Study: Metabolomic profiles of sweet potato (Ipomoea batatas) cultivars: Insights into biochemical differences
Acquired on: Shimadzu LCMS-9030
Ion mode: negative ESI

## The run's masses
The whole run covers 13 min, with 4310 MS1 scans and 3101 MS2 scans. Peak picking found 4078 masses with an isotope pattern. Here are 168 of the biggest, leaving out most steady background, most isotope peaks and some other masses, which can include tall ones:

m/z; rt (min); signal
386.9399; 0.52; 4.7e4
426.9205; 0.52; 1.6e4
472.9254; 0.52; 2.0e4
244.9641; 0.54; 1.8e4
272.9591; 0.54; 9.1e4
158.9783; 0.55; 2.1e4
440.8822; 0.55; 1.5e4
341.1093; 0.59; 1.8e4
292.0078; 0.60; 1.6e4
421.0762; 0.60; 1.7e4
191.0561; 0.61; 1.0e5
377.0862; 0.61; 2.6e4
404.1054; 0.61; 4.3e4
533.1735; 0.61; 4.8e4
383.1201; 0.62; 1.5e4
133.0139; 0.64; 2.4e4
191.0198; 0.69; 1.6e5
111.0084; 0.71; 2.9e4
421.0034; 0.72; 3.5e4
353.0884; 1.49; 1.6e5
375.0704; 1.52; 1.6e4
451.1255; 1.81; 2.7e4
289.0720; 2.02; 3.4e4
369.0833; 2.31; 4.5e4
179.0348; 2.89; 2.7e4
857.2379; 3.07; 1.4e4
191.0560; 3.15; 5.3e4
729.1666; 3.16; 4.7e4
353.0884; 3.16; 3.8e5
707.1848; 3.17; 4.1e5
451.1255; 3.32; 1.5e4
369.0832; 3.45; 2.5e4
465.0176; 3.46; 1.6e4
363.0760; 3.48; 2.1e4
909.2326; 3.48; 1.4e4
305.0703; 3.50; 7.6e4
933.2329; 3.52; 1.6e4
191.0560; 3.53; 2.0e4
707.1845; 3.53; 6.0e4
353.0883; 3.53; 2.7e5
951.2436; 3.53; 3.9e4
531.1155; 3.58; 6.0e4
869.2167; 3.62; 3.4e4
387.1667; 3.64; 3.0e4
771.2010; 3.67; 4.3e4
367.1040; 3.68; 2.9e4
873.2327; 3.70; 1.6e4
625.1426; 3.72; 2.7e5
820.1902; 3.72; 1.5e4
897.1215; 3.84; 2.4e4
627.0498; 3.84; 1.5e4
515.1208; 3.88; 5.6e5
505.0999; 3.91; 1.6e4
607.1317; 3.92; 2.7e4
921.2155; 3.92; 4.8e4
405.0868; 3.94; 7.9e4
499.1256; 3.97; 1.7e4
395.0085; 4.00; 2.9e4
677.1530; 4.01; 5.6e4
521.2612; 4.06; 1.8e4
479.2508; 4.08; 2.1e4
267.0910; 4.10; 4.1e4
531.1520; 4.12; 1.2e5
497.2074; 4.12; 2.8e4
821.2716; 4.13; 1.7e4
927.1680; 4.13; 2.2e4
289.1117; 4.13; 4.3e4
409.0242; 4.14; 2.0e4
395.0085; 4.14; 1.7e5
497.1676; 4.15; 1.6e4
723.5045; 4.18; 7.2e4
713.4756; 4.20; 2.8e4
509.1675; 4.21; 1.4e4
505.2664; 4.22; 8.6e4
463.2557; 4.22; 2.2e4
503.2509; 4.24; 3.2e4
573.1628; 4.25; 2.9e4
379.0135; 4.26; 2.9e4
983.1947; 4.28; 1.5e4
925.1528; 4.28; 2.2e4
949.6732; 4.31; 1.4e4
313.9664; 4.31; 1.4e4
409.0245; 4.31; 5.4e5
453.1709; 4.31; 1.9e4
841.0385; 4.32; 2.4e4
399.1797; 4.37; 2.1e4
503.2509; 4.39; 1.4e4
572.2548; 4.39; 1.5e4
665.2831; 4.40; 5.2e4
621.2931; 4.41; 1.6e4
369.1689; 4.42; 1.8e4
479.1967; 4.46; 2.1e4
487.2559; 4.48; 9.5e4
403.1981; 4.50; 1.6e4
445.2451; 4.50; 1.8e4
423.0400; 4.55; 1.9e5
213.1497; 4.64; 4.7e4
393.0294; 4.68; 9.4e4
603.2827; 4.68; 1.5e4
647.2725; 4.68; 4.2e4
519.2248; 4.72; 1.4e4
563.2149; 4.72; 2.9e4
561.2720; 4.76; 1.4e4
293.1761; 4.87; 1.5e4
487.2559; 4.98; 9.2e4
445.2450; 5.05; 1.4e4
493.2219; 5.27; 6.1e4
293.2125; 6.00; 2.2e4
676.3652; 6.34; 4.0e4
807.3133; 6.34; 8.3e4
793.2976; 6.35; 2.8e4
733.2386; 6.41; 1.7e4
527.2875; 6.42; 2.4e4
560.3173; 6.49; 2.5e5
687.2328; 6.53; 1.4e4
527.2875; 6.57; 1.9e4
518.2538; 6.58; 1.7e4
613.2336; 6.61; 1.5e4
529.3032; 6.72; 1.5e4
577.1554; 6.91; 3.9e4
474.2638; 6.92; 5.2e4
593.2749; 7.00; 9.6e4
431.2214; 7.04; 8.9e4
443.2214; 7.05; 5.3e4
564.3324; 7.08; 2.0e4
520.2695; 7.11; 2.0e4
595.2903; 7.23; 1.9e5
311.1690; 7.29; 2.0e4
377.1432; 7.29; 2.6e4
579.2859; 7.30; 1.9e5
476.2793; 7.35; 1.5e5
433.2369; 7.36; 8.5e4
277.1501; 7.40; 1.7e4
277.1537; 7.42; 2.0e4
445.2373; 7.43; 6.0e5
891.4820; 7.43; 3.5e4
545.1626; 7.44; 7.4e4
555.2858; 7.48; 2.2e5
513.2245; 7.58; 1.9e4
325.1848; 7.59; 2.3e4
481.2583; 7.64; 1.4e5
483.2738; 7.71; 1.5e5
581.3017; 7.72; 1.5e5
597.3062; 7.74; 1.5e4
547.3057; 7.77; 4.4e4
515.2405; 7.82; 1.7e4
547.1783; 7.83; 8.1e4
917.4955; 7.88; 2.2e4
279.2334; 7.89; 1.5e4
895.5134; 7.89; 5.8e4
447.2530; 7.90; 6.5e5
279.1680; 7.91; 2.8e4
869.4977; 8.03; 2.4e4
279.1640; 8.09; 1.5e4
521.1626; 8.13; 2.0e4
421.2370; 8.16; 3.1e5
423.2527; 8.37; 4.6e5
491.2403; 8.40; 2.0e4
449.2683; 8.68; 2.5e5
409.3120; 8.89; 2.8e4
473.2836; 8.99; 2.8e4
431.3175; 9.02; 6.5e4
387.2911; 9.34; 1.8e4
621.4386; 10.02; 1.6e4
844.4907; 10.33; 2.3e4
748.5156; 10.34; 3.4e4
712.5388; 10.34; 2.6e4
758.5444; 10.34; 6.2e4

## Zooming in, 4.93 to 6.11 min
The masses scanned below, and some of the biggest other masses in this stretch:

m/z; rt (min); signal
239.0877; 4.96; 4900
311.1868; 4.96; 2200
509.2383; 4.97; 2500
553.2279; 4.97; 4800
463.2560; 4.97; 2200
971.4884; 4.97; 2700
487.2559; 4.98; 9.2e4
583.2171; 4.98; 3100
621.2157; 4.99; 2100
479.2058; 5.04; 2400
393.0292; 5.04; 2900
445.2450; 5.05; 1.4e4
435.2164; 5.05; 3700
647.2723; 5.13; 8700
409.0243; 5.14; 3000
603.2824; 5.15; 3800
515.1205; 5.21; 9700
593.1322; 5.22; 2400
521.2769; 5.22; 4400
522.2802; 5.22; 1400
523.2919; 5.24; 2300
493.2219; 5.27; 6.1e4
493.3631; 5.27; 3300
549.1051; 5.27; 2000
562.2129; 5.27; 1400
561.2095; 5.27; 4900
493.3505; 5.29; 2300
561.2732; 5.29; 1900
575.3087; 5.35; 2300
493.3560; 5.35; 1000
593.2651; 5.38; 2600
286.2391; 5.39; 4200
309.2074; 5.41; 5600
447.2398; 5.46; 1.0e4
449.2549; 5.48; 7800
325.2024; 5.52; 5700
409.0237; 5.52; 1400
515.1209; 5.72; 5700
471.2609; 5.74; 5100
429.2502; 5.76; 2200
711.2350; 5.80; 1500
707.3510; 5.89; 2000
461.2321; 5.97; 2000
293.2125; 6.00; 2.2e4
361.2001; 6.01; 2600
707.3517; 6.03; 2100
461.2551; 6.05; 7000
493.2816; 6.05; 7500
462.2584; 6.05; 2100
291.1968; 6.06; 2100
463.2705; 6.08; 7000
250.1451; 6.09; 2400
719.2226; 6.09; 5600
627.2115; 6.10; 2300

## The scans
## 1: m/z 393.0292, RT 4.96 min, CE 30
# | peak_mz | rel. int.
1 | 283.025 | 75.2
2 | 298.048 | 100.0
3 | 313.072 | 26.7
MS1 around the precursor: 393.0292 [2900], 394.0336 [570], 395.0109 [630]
C17H13O9S-; most likely C17H14O9S as [M-H]-. No structure assigned. (p = 0.99).
Peak assignments: 313.072 C17H13O6- loss of SO3; 298.048 C16H10O6-•

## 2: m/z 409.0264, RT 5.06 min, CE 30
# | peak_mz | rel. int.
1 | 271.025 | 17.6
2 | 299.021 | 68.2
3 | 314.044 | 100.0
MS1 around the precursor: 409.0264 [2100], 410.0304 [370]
C17H13O10S-; most likely C17H14O10S as [M-H]-. No structure assigned.

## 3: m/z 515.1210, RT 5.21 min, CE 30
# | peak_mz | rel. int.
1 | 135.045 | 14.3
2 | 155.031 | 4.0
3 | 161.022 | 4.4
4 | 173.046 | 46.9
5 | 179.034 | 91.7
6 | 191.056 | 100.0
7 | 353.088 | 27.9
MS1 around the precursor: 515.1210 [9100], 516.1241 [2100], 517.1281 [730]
Likely 3,4-di-O-caffeoylquinic acid, O=C(C=Cc1ccc(O)c(O)c1)OC1CC(O)(C(=O)O)CC(O)C1OC(=O)C=Cc1ccc(O)c(O)c1 (C25H24O12, [M-H]-). (p = 0.70).
Peak assignments: 353.088 C16H17O9-; 191.056 C7H11O6- quinate; 179.034 C9H7O4- caffeate; 173.046 C7H9O5-; 135.045 C8H7O2- from *C=Cc1ccc(O)c(O)c1
Possible structures for C25H24O12 [M-H]- (probability): 3,4-di-O-caffeoylquinic acid, O=C(C=Cc1ccc(O)c(O)c1)OC1CC(O)(C(=O)O)CC(O)C1OC(=O)C=Cc1ccc(O)c(O)c1, p=0.70; Isochlorogenic acid A, O=C(C=Cc1ccc(O)c(O)c1)OC1CC(O)(C(=O)O)CC(OC(=O)C=Cc2ccc(O)c(O)c2)C1O, p=0.05; something else, p=0.25

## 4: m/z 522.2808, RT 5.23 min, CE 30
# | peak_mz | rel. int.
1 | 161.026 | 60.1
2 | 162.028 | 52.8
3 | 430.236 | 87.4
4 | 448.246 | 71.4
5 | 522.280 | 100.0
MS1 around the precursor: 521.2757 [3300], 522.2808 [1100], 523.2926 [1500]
Ion formula probably C28H41O9-. The selected precursor is its M+1 isotope peak. (p = 0.67)

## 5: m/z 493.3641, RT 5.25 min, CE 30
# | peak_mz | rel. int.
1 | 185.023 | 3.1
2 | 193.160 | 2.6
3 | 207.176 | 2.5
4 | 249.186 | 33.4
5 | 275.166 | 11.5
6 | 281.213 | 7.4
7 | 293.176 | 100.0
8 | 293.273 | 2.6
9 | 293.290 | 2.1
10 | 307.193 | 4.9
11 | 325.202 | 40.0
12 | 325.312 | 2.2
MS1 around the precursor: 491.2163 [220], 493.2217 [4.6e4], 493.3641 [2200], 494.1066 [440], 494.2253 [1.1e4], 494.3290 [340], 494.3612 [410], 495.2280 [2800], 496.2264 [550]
Ranked ion formulas (unconfirmed): C28H49N2O5- 0.30. The spectrum may be mixed.

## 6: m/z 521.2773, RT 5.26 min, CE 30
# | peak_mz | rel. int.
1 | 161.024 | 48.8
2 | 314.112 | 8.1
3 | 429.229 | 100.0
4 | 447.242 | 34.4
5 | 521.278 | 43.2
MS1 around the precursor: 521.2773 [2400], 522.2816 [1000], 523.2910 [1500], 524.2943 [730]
The ion is C28H41O9-. A better scan would help confirm this.

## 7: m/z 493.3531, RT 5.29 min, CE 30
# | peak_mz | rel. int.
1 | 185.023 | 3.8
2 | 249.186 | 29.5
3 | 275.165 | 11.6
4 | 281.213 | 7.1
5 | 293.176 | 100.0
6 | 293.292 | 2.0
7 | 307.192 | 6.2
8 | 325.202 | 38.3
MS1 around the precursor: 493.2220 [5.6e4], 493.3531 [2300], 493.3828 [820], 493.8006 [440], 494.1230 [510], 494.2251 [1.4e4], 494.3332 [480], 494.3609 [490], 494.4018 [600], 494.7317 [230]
Ranked ion formulas (unconfirmed): C29H49O6- 0.53. The first would be C29H50O6 as [M-H]-. If C29H49O6-: assigned product ions: 325.202 C18H29O5-, 293.176 C17H25O4-, 281.213 C17H29O3-, 275.165 C17H23O3-, 249.186 C16H25O2-. The spectrum may be mixed.

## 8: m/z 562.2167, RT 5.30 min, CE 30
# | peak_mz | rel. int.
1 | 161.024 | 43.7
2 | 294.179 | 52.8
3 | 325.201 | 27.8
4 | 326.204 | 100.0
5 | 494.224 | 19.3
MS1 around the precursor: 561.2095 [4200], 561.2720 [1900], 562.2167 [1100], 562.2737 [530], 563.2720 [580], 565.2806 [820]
Unassigned.

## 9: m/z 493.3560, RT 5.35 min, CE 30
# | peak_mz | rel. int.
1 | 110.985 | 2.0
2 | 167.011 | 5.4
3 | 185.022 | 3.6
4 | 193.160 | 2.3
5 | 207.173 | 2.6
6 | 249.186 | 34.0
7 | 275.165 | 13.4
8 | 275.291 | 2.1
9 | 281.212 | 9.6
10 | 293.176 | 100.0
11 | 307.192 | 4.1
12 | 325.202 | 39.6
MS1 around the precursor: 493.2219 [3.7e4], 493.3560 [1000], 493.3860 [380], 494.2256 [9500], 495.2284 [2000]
Ranked ion formulas (unconfirmed): C29H49O6- 0.30; C30H45N4O2- 0.12. The spectrum may be mixed.

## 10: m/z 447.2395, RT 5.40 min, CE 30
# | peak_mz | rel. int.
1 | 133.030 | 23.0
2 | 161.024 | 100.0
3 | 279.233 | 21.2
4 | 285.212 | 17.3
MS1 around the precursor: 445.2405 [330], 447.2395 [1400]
C25H35O7-; most likely C25H36O7 as [M-H]-. No structure assigned. A better scan would help confirm this. (p = 0.92).
Peak assignments: 279.233 C18H31O2-; 161.024 C9H5O3-

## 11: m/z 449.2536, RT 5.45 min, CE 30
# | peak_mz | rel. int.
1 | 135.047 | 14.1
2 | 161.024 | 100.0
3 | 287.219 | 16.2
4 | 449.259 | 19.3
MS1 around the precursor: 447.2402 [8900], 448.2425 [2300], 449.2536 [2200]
C25H37O7-; most likely C25H38O7 as [M-H]-. No structure assigned. (p = 0.75).
Peak assignments: 161.024 C9H5O3-

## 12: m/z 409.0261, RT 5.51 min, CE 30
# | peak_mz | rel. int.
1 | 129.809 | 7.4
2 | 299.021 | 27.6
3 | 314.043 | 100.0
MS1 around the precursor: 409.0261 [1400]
C17H13O10S-; most likely C17H14O10S as [M-H]-. No structure assigned. (p = 0.99).
Peak assignments: 314.043 C16H10O7-•

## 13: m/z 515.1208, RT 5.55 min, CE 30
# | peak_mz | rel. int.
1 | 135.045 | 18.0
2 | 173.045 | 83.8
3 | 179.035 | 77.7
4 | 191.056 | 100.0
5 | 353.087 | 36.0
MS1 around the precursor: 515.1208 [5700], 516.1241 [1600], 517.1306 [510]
Likely 3,4-di-O-caffeoylquinic acid, O=C(C=Cc1ccc(O)c(O)c1)OC1CC(O)(C(=O)O)CC(O)C1OC(=O)C=Cc1ccc(O)c(O)c1 (C25H24O12, [M-H]-). (p = 0.70).
Peak assignments: 353.087 C16H17O9-; 191.056 C7H11O6- quinate; 179.035 C9H7O4- caffeate; 173.045 C7H9O5-; 135.045 C8H7O2- from *C=Cc1ccc(O)c(O)c1
Possible structures for C25H24O12 [M-H]- (probability): 3,4-di-O-caffeoylquinic acid, O=C(C=Cc1ccc(O)c(O)c1)OC1CC(O)(C(=O)O)CC(O)C1OC(=O)C=Cc1ccc(O)c(O)c1, p=0.70; Isochlorogenic acid A, O=C(C=Cc1ccc(O)c(O)c1)OC1CC(O)(C(=O)O)CC(OC(=O)C=Cc2ccc(O)c(O)c2)C1O, p=0.05; something else, p=0.25

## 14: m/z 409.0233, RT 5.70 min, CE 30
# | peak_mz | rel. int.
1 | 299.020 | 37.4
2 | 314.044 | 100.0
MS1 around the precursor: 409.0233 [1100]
C17H13O10S-; most likely C17H14O10S as [M-H]-. No structure assigned.

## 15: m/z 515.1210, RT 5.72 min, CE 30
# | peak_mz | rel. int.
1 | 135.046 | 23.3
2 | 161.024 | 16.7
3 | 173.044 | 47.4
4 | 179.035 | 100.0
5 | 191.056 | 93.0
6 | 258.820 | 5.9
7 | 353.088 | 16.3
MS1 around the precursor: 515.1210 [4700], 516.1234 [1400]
Likely 3,4-di-O-caffeoylquinic acid, O=C(C=Cc1ccc(O)c(O)c1)OC1CC(O)(C(=O)O)CC(O)C1OC(=O)C=Cc1ccc(O)c(O)c1 (C25H24O12, [M-H]-). (p = 0.70).
Peak assignments: 353.088 C16H17O9-; 191.056 C7H11O6- quinate; 179.035 C9H7O4- caffeate; 161.024 C9H5O3- from *C(=O)C=Cc1ccc(O)c(O)c1; 135.046 C8H7O2- from *C=Cc1ccc(O)c(O)c1
Possible structures for C25H24O12 [M-H]- (probability): 3,4-di-O-caffeoylquinic acid, O=C(C=Cc1ccc(O)c(O)c1)OC1CC(O)(C(=O)O)CC(O)C1OC(=O)C=Cc1ccc(O)c(O)c1, p=0.70; Isochlorogenic acid A, O=C(C=Cc1ccc(O)c(O)c1)OC1CC(O)(C(=O)O)CC(OC(=O)C=Cc2ccc(O)c(O)c2)C1O, p=0.05; something else, p=0.25

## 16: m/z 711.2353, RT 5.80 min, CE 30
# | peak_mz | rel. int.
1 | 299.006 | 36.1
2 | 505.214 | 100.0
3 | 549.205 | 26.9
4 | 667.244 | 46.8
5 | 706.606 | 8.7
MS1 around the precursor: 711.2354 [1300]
Ranked ion formulas (unconfirmed): C22H48O23P- 0.17. Neutral losses: CO2 to 667.244.

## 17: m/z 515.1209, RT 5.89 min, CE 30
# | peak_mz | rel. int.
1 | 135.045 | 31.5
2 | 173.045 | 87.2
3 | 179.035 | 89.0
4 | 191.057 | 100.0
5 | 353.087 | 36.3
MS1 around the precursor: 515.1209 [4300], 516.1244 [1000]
Likely 3,4-di-O-caffeoylquinic acid, O=C(C=Cc1ccc(O)c(O)c1)OC1CC(O)(C(=O)O)CC(O)C1OC(=O)C=Cc1ccc(O)c(O)c1 (C25H24O12, [M-H]-). (p = 0.70).
Peak assignments: 353.087 C16H17O9-; 191.057 C7H11O6- quinate; 179.035 C9H7O4- caffeate; 173.045 C7H9O5-; 135.045 C8H7O2- from *C=Cc1ccc(O)c(O)c1
Possible structures for C25H24O12 [M-H]- (probability): 3,4-di-O-caffeoylquinic acid, O=C(C=Cc1ccc(O)c(O)c1)OC1CC(O)(C(=O)O)CC(O)C1OC(=O)C=Cc1ccc(O)c(O)c1, p=0.70; Isochlorogenic acid A, O=C(C=Cc1ccc(O)c(O)c1)OC1CC(O)(C(=O)O)CC(OC(=O)C=Cc2ccc(O)c(O)c2)C1O, p=0.05; something else, p=0.25

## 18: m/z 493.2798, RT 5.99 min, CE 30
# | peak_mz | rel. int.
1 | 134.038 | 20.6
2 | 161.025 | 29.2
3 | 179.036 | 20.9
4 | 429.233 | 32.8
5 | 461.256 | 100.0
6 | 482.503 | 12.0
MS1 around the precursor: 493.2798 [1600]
C27H41O8-; most likely C27H42O8 as [M-H]-. No structure assigned.

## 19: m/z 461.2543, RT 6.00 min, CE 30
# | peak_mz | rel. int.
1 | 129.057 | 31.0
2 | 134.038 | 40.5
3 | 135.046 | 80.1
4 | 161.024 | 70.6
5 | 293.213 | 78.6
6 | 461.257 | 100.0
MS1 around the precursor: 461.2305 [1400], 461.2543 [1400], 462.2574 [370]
The ion is C26H37O7-. A better scan would help confirm this.

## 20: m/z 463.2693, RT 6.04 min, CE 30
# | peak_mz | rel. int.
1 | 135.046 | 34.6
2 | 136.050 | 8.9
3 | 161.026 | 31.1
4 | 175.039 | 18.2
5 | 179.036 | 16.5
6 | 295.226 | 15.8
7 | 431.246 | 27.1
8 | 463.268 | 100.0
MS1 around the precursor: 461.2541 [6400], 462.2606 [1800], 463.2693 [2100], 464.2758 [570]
Ion formula probably C26H39O7-. A better scan would help confirm this.

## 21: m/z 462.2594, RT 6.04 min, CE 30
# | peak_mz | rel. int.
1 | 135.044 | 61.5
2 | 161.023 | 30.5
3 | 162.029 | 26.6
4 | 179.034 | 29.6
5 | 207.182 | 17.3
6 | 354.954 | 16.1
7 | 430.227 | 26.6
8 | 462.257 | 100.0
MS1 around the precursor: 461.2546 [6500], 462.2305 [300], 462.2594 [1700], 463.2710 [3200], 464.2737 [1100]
Ion formula probably C26H37O7-. The selected precursor is its M+1 isotope peak.

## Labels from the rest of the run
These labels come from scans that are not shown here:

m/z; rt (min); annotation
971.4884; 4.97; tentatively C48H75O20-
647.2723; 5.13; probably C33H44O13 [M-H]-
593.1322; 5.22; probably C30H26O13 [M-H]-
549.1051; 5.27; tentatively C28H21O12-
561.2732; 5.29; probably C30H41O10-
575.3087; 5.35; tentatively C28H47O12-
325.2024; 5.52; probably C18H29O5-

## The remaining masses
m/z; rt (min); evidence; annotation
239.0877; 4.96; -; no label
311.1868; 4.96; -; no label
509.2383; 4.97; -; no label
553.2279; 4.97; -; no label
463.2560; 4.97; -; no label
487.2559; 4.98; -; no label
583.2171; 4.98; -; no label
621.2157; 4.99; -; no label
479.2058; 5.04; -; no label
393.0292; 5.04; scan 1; probably C17H14O9S [M-H]-
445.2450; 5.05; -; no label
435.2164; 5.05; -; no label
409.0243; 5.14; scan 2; probably C17H14O10S [M-H]-
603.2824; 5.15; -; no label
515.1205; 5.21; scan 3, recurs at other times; likely 3,4-di-O-caffeoylquinic acid, C25H24O12 [M-H]- (perhaps background, or a peak's tail)
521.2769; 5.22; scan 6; probably C28H41O9-
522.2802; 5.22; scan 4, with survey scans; probably an isotope peak of 521.2769
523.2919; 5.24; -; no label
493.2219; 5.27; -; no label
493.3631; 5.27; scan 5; no label
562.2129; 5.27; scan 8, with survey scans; probably an isotope peak of 561.2095
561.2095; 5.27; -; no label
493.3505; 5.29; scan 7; no label
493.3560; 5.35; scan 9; no label
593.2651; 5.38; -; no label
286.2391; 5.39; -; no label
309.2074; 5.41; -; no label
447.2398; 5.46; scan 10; probably C25H36O7 [M-H]-
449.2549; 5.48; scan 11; probably C25H38O7 [M-H]-
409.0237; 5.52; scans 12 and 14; probably C17H14O10S [M-H]-
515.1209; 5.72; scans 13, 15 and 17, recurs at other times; likely 3,4-di-O-caffeoylquinic acid, C25H24O12 [M-H]- (perhaps background, or a peak's tail)
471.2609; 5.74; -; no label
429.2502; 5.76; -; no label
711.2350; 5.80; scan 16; no label
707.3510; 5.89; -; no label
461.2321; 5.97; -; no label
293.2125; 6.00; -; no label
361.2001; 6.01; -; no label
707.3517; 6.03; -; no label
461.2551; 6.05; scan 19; probably C26H37O7-
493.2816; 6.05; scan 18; probably C27H42O8 [M-H]-
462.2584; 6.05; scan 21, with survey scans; probably an isotope peak of 461.2551
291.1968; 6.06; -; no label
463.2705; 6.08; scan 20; tentatively C26H39O7-
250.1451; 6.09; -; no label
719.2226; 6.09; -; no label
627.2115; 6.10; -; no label